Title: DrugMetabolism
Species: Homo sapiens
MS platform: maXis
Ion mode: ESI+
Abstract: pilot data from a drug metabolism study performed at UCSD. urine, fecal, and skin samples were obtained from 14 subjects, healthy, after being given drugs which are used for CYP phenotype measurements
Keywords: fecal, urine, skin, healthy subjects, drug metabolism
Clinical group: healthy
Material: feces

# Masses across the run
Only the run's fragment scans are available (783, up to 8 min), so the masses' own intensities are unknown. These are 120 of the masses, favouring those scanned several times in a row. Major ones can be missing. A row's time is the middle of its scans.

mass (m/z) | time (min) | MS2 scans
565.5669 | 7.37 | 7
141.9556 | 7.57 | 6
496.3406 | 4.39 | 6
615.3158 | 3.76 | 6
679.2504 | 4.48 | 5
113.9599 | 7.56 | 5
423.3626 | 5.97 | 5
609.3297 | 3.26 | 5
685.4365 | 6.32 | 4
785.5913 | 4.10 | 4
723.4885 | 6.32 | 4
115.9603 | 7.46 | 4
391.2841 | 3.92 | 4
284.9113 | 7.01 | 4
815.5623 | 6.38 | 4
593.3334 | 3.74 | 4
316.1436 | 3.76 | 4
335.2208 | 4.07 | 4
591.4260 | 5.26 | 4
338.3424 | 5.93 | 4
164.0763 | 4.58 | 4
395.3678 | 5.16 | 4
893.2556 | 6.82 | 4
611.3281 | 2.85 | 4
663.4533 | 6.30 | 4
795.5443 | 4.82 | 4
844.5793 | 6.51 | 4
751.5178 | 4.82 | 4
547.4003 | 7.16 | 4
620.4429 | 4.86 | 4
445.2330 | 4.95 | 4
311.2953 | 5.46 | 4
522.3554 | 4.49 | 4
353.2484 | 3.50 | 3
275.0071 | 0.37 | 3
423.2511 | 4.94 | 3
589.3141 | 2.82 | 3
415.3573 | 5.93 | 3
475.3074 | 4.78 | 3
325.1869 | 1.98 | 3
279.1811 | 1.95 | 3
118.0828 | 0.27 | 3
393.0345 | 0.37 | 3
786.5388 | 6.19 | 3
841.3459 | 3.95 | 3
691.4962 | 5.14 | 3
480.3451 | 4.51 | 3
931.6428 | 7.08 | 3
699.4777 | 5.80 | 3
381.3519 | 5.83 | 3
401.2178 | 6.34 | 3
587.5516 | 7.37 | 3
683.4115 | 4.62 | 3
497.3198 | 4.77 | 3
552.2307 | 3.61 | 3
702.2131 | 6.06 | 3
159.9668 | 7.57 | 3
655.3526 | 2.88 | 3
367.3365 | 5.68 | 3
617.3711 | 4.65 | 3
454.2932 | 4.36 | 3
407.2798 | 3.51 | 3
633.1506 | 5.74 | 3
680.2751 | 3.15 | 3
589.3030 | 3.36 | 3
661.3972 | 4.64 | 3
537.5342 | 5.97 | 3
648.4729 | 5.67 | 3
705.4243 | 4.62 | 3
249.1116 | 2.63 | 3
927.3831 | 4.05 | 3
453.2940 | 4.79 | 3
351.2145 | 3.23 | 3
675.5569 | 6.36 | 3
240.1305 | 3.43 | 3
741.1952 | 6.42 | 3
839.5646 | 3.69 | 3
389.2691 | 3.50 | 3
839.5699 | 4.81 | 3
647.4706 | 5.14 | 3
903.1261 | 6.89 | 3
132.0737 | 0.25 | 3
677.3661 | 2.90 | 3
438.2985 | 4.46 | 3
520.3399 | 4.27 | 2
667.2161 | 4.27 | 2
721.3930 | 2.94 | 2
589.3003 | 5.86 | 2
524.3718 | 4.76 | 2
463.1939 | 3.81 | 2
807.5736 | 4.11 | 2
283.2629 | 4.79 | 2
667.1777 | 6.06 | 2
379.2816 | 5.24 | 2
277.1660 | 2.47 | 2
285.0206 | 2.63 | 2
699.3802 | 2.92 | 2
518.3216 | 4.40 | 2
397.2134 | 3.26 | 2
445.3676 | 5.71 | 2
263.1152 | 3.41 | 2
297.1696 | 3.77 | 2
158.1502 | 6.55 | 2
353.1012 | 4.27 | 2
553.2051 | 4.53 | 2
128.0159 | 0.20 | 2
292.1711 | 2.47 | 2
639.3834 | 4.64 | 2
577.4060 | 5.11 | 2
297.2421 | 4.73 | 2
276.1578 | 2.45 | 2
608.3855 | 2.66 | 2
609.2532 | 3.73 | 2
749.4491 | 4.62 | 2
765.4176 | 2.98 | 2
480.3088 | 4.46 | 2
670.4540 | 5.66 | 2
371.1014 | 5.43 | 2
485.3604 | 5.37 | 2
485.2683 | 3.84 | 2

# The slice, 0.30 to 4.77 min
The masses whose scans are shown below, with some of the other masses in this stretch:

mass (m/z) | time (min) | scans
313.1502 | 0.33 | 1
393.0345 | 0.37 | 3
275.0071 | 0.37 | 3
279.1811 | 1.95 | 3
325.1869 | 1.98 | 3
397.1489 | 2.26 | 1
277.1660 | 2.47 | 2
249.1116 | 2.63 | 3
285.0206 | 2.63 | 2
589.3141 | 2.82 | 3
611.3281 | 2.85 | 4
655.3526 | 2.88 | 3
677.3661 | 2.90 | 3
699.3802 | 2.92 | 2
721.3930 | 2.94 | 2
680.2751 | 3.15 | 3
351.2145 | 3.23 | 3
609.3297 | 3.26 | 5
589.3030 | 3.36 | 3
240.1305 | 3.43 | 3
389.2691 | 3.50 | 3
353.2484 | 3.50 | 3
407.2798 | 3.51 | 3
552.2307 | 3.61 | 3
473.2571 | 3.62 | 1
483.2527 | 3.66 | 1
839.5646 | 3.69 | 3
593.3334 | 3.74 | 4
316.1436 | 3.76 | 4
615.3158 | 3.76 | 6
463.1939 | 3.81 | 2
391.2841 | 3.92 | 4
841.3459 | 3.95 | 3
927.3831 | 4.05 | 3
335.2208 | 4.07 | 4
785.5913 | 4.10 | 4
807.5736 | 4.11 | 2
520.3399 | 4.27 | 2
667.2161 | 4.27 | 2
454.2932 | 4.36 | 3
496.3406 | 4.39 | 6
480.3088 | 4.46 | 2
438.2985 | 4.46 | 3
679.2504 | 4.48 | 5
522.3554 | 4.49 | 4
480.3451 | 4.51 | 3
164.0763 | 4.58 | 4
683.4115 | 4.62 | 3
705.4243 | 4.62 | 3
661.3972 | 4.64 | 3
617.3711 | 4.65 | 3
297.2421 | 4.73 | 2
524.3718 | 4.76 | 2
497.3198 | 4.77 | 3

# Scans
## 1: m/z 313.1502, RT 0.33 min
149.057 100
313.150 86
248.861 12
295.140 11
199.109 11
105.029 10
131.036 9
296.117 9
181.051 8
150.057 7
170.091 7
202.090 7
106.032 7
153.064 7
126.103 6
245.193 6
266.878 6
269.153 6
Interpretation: Mass differences fit H2O to 295.140. Formula candidates: C13H21N4O5+, score 0.08.

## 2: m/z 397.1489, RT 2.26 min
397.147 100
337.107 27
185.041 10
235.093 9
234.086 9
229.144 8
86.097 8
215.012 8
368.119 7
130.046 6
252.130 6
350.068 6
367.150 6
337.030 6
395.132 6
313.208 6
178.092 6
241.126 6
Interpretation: Mass differences fit C6H10O5 to 235.093. By mass alone: 86.097 C5H12N+.

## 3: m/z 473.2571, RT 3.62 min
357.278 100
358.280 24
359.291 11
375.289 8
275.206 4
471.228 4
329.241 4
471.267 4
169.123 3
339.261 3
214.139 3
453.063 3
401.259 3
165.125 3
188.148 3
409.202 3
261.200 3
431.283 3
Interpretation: Likely formula C24H40O7S ([M+H]+, ion C24H41O7S+).
Peak formulas, by exact mass:
- 357.278 C21H41O2S+
- 375.289 C24H39O3+

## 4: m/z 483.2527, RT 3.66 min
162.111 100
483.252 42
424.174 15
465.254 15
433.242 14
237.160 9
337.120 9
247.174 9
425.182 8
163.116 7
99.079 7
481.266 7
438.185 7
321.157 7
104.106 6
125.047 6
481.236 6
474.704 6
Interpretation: Mass differences fit C3H9N to 424.174. By mass alone: 104.106 C5H14NO+.

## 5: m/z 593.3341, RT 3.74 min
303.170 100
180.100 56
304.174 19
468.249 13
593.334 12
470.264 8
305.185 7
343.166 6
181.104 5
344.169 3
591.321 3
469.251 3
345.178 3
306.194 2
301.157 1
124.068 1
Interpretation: Likely formula C33H44N4O6 ([M+H]+, ion C33H45N4O6+). Likely class: Tetrapyrroles and derivatives.
Possible structures for C33H44N4O6 [M+H]+ (probability):
- Urobilinogen, CCC1=C(C)C(Cc2[nH]c(Cc3[nH]c(CC4NC(=O)C(C)=C4CC)c(C)c3CCC(=O)O)c(CCC(=O)O)c2C)NC1=O (47%)
- CCC1=C(C)C(Cc2[nH]c(Cc3[nH]c(CC4NC(=O)C(CC)=C4C)c(C)c3CCC(=O)O)c(CCC(=O)O)c2C)NC1=O (14%)
- none of these (39%)
Peak formulas, by exact mass:
- 180.100 C10H14NO2+
- 305.185 C17H25N2O3+
- 593.334 precursor

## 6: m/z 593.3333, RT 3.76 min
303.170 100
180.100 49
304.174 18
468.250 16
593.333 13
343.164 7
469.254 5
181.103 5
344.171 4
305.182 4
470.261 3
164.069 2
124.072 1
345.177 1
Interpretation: Likely formula C33H44N4O6 ([M+H]+, ion C33H45N4O6+).
Possible structures for C33H44N4O6 [M+H]+ (probability):
- Urobilinogen, CCC1=C(C)C(Cc2[nH]c(Cc3[nH]c(CC4NC(=O)C(C)=C4CC)c(C)c3CCC(=O)O)c(CCC(=O)O)c2C)NC1=O (47%)
- CCC1=C(C)C(Cc2[nH]c(Cc3[nH]c(CC4NC(=O)C(CC)=C4C)c(C)c3CCC(=O)O)c(CCC(=O)O)c2C)NC1=O (14%)
- none of these (39%)
Peak formulas, by exact mass:
- 180.100 C10H14NO2+
- 593.333 precursor

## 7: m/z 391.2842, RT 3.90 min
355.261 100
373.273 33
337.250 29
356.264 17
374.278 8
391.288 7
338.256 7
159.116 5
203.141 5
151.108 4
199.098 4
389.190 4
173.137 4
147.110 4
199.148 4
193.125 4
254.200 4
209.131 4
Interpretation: [M+H]+ of C24H38O4. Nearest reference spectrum 3a,7k-chenodeoxy-cholic-acid, CC(CCC(=O)O)C1CCC2C3C(=O)CC4CC(O)CCC4(C)C3CCC12C; the fit is partial, so an isomer is as likely.
Peak formulas, by exact mass:
- 159.116 C12H15+
- 199.148 C15H19+
- 337.250 C24H33O+
- 355.261 C24H35O2+
- 373.273 C24H37O3+

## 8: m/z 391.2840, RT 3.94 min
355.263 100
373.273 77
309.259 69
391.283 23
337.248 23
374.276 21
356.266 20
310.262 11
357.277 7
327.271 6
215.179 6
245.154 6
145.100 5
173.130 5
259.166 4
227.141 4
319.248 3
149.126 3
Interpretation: Neutral formula C24H38O4 ([M+H]+); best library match 12-Ketolithocholic acid, SMILES CC(CCC(=O)O)C1CCC2C3CCC4CC(O)CCC4(C)C3CC(=O)C12C.
Peak formulas, by exact mass:
- 145.100 C11H13+
- 215.179 C16H23+
- 245.154 C16H21O2+
- 259.166 C17H23O2+
- 309.259 C23H33+
- 337.248 C24H33O+
- 355.263 C24H35O2+
- 373.273 C24H37O3+
- 391.283 precursor

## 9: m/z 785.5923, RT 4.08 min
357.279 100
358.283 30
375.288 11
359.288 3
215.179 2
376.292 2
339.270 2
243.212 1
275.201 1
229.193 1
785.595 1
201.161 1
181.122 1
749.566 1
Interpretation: The ion is C48H81O8+. Likely class: Steroids and steroid derivatives.
Peak formulas, by exact mass:
- 357.279 C24H37O2+
- 375.288 C24H39O3+
- 785.595 precursor

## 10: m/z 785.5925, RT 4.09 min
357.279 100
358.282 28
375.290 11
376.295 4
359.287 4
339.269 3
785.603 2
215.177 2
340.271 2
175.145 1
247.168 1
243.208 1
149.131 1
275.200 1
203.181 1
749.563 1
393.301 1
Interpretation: The ion is C48H81O8+. Likely class: Steroids and steroid derivatives.
Peak formulas, by exact mass:
- 357.279 C24H37O2+
- 375.290 C24H39O3+

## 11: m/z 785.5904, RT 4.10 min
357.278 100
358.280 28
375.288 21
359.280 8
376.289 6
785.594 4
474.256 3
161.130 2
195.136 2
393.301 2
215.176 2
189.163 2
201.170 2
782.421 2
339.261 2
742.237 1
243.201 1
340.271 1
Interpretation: The ion is C48H81O8+.
Peak formulas, by exact mass:
- 357.278 C24H37O2+
- 375.288 C24H39O3+
- 785.594 precursor

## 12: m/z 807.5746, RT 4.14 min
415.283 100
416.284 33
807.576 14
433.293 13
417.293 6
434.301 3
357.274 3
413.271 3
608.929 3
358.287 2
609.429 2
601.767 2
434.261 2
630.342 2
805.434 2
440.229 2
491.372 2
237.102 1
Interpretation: The ion is C48H80NaO8+.
Peak formulas, by exact mass:
- 417.293 C24H42NaO4+
- 807.576 precursor

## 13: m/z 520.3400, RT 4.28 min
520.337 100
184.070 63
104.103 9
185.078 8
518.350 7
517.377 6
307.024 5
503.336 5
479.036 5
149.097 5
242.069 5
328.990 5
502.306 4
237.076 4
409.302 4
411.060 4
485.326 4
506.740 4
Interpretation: The ion is C26H51NO7P+. Likely class: Glycerophospholipids.
Peak formulas, by exact mass:
- 149.097 C10H13O+
- 520.337 precursor

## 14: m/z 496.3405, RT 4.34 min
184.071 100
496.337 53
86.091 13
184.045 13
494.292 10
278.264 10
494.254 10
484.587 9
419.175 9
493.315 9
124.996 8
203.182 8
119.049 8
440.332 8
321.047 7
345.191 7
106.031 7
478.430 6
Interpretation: The ion is C24H51NO7P+. Likely class: Glycerophospholipids.
Peak formulas, by exact mass:
- 119.049 C8H7O+
- 184.071 C5H15NO4P+
- 496.337 precursor

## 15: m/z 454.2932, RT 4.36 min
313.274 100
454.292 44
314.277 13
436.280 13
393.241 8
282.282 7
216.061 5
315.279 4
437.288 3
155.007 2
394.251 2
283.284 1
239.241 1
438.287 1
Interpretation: Lipid: LPE 16:0 (C21H44NO7P, [M+H]+).
Peak formulas, by exact mass:
- 216.061 C5H15NO6P+
- 313.274 C19H37O3+
- 393.241 C19H38O6P+
- 436.280 C21H43NO6P+
- 454.292 precursor

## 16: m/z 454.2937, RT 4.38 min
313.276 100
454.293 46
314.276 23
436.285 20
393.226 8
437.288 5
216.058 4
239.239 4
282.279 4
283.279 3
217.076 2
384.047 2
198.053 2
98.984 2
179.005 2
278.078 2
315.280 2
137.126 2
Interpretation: Level 3: LPE 16:0 | C21H44NO7P | [M+H]+. Branching and the place of the chain on the backbone are not determined.
Peak formulas, by exact mass:
- 313.276 C19H37O3+
- 436.285 C21H43NO6P+
- 454.293 precursor

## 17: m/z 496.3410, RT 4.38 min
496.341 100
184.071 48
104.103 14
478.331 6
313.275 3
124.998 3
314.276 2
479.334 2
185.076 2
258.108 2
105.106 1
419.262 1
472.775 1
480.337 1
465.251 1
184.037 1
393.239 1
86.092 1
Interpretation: Lipid LPC 16:0 (C24H50NO7P, [M+H]+), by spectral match. Branching and the place of the chain on the backbone are not determined.
Peak formulas, by exact mass:
- 124.998 C2H6O4P+
- 184.071 C5H15NO4P+
- 258.108 C8H21NO6P+
- 478.331 C24H49NO6P+
- 496.341 precursor

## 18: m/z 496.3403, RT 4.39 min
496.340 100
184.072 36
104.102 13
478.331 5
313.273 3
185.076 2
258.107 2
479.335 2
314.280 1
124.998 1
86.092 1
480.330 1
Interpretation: C24H50NO7P, seen as [M+H]+: LPC 16:0. The spectrum gives chain length, not branching or attachment site.
Peak formulas, by exact mass:
- 124.998 C2H6O4P+
- 184.072 C5H15NO4P+
- 258.107 C8H21NO6P+
- 313.273 C19H37O3+
- 478.331 C24H49NO6P+
- 496.340 precursor

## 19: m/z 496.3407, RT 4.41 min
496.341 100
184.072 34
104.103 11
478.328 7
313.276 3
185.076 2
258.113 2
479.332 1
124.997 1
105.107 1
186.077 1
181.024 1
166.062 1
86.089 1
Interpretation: The ion is C24H51NO7P+. Likely class: Glycerophospholipids.
Peak formulas, by exact mass:
- 184.072 C5H15NO4P+
- 478.328 C24H49NO6P+
- 496.341 precursor

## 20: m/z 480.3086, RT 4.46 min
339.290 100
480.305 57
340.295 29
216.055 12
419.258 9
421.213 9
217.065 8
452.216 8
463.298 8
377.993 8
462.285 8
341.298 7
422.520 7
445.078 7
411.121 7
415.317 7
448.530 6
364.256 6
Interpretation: LPE 18:1, C23H46NO7P, [M+H]+; lysophosphatidylethanolamine by its class-specific fragments.
Peak formulas, by exact mass:
- 339.290 C21H39O3+
- 364.256 C18H39NO4P+
- 419.258 C21H40O6P+
- 480.305 precursor

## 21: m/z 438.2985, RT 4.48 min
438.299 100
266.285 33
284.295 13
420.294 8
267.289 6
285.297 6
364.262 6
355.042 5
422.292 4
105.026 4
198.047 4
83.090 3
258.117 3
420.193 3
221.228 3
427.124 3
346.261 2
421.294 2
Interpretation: The ion is C21H45NO6P+.
Peak formulas, by exact mass:
- 266.285 C18H36N+
- 284.295 C18H38NO+
- 364.262 C18H39NO4P+
- 438.299 precursor

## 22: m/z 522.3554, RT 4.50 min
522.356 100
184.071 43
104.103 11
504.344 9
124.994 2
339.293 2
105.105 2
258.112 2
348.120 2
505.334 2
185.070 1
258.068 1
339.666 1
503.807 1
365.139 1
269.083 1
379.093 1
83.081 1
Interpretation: The ion is C26H53NO7P+.
Peak formulas, by exact mass:
- 184.071 C5H15NO4P+
- 504.344 C26H51NO6P+
- 522.356 precursor

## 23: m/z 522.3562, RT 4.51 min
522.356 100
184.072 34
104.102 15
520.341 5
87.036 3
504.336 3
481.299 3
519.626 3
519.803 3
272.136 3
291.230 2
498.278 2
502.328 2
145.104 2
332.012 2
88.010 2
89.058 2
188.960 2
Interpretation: The ion is C26H53NO7P+.
Peak formulas, by exact mass:
- 184.072 C5H15NO4P+
- 522.356 precursor

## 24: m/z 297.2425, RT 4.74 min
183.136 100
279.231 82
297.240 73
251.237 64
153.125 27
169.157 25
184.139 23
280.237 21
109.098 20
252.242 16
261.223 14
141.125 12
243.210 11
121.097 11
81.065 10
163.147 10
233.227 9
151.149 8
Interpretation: Likely formula C18H32O3 ([M+H]+, ion C18H33O3+).
Peak formulas, by exact mass:
- 141.125 C9H17O+
- 151.149 C11H19+
- 163.147 C12H19+
- 169.157 C11H21O+
- 183.136 C11H19O2+
- 233.227 C17H29+
- 243.210 C18H27+
- 251.237 C17H31O+
- 261.223 C18H29O+
- 279.231 C18H31O2+
- 297.240 precursor

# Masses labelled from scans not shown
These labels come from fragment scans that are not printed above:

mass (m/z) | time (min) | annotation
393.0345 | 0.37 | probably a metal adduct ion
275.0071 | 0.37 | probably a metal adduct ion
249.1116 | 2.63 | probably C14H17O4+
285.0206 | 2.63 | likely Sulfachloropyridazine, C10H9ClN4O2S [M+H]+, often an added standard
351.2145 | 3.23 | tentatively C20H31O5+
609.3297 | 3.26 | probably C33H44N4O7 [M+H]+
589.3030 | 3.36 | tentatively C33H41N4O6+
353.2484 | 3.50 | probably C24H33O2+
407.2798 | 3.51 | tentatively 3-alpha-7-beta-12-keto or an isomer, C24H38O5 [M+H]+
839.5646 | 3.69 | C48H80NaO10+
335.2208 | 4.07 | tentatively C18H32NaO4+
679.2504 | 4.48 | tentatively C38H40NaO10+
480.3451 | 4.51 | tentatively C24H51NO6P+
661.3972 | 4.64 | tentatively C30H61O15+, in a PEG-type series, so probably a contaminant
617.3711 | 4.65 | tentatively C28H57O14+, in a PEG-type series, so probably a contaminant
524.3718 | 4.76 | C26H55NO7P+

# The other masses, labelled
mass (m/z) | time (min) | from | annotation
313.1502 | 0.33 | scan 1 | unknown
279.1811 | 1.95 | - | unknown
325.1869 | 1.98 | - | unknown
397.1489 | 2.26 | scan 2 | unknown
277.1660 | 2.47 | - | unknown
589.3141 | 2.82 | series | likely an ethoxylated polymer, one of a series with steps of C2H4O
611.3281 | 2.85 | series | likely an ethoxylated polymer, one of a series with steps of C2H4O
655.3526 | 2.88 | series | likely an ethoxylated polymer, one of a series with steps of C2H4O
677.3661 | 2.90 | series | likely an ethoxylated polymer, one of a series with steps of C2H4O
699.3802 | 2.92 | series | likely an ethoxylated polymer, one of a series with steps of C2H4O
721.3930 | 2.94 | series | likely an ethoxylated polymer, one of a series with steps of C2H4O
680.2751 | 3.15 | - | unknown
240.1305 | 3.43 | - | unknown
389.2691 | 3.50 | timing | probably [M+H-H2O]+ of the molecule that gives 407.2798 (tentatively 3-alpha-7-beta-12-keto or an isomer)
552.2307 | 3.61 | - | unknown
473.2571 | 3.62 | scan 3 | probably C24H40O7S [M+H]+
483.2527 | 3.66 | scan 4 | unknown
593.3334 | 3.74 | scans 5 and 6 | probably C33H44N4O6 [M+H]+
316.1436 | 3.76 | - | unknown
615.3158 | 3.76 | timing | probably [M+Na]+ of the molecule that gives 593.3334 (C33H44N4O6)
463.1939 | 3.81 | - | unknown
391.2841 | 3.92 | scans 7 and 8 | putatively 12-Ketolithocholic acid, C24H38O4 [M+H]+
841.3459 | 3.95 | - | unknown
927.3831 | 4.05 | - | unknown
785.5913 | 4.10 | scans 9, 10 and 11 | C48H81O8+
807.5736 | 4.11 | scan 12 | C48H80NaO8+
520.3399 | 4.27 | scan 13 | C26H51NO7P+
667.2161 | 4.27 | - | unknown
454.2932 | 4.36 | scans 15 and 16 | LPE 16:0, C21H44NO7P [M+H]+
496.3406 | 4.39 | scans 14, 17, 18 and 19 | putatively LPC 16:0, C24H50NO7P [M+H]+
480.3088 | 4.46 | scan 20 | LPE 18:1, C23H46NO7P [M+H]+
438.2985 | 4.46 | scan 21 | C21H45NO6P+
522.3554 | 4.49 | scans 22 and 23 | C26H53NO7P+
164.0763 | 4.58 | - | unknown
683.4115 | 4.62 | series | likely an ethoxylated polymer, one of a series with steps of C2H4O
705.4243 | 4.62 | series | likely an ethoxylated polymer, one of a series with steps of C2H4O
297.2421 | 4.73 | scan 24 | probably C18H32O3 [M+H]+
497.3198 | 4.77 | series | likely an ethoxylated polymer, one of a series with steps of C2H4O

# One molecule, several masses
- At 3.51 min, 2 masses probably come from one molecule, tentatively 3-alpha-7-beta-12-keto or an isomer (C24H38O5): 407.2798 [M+H]+ and 389.2691 [M+H-H2O]+.
- At 3.74 min, 2 masses probably come from one molecule, C33H44N4O6: 593.3334 [M+H]+ and 615.3158 [M+Na]+.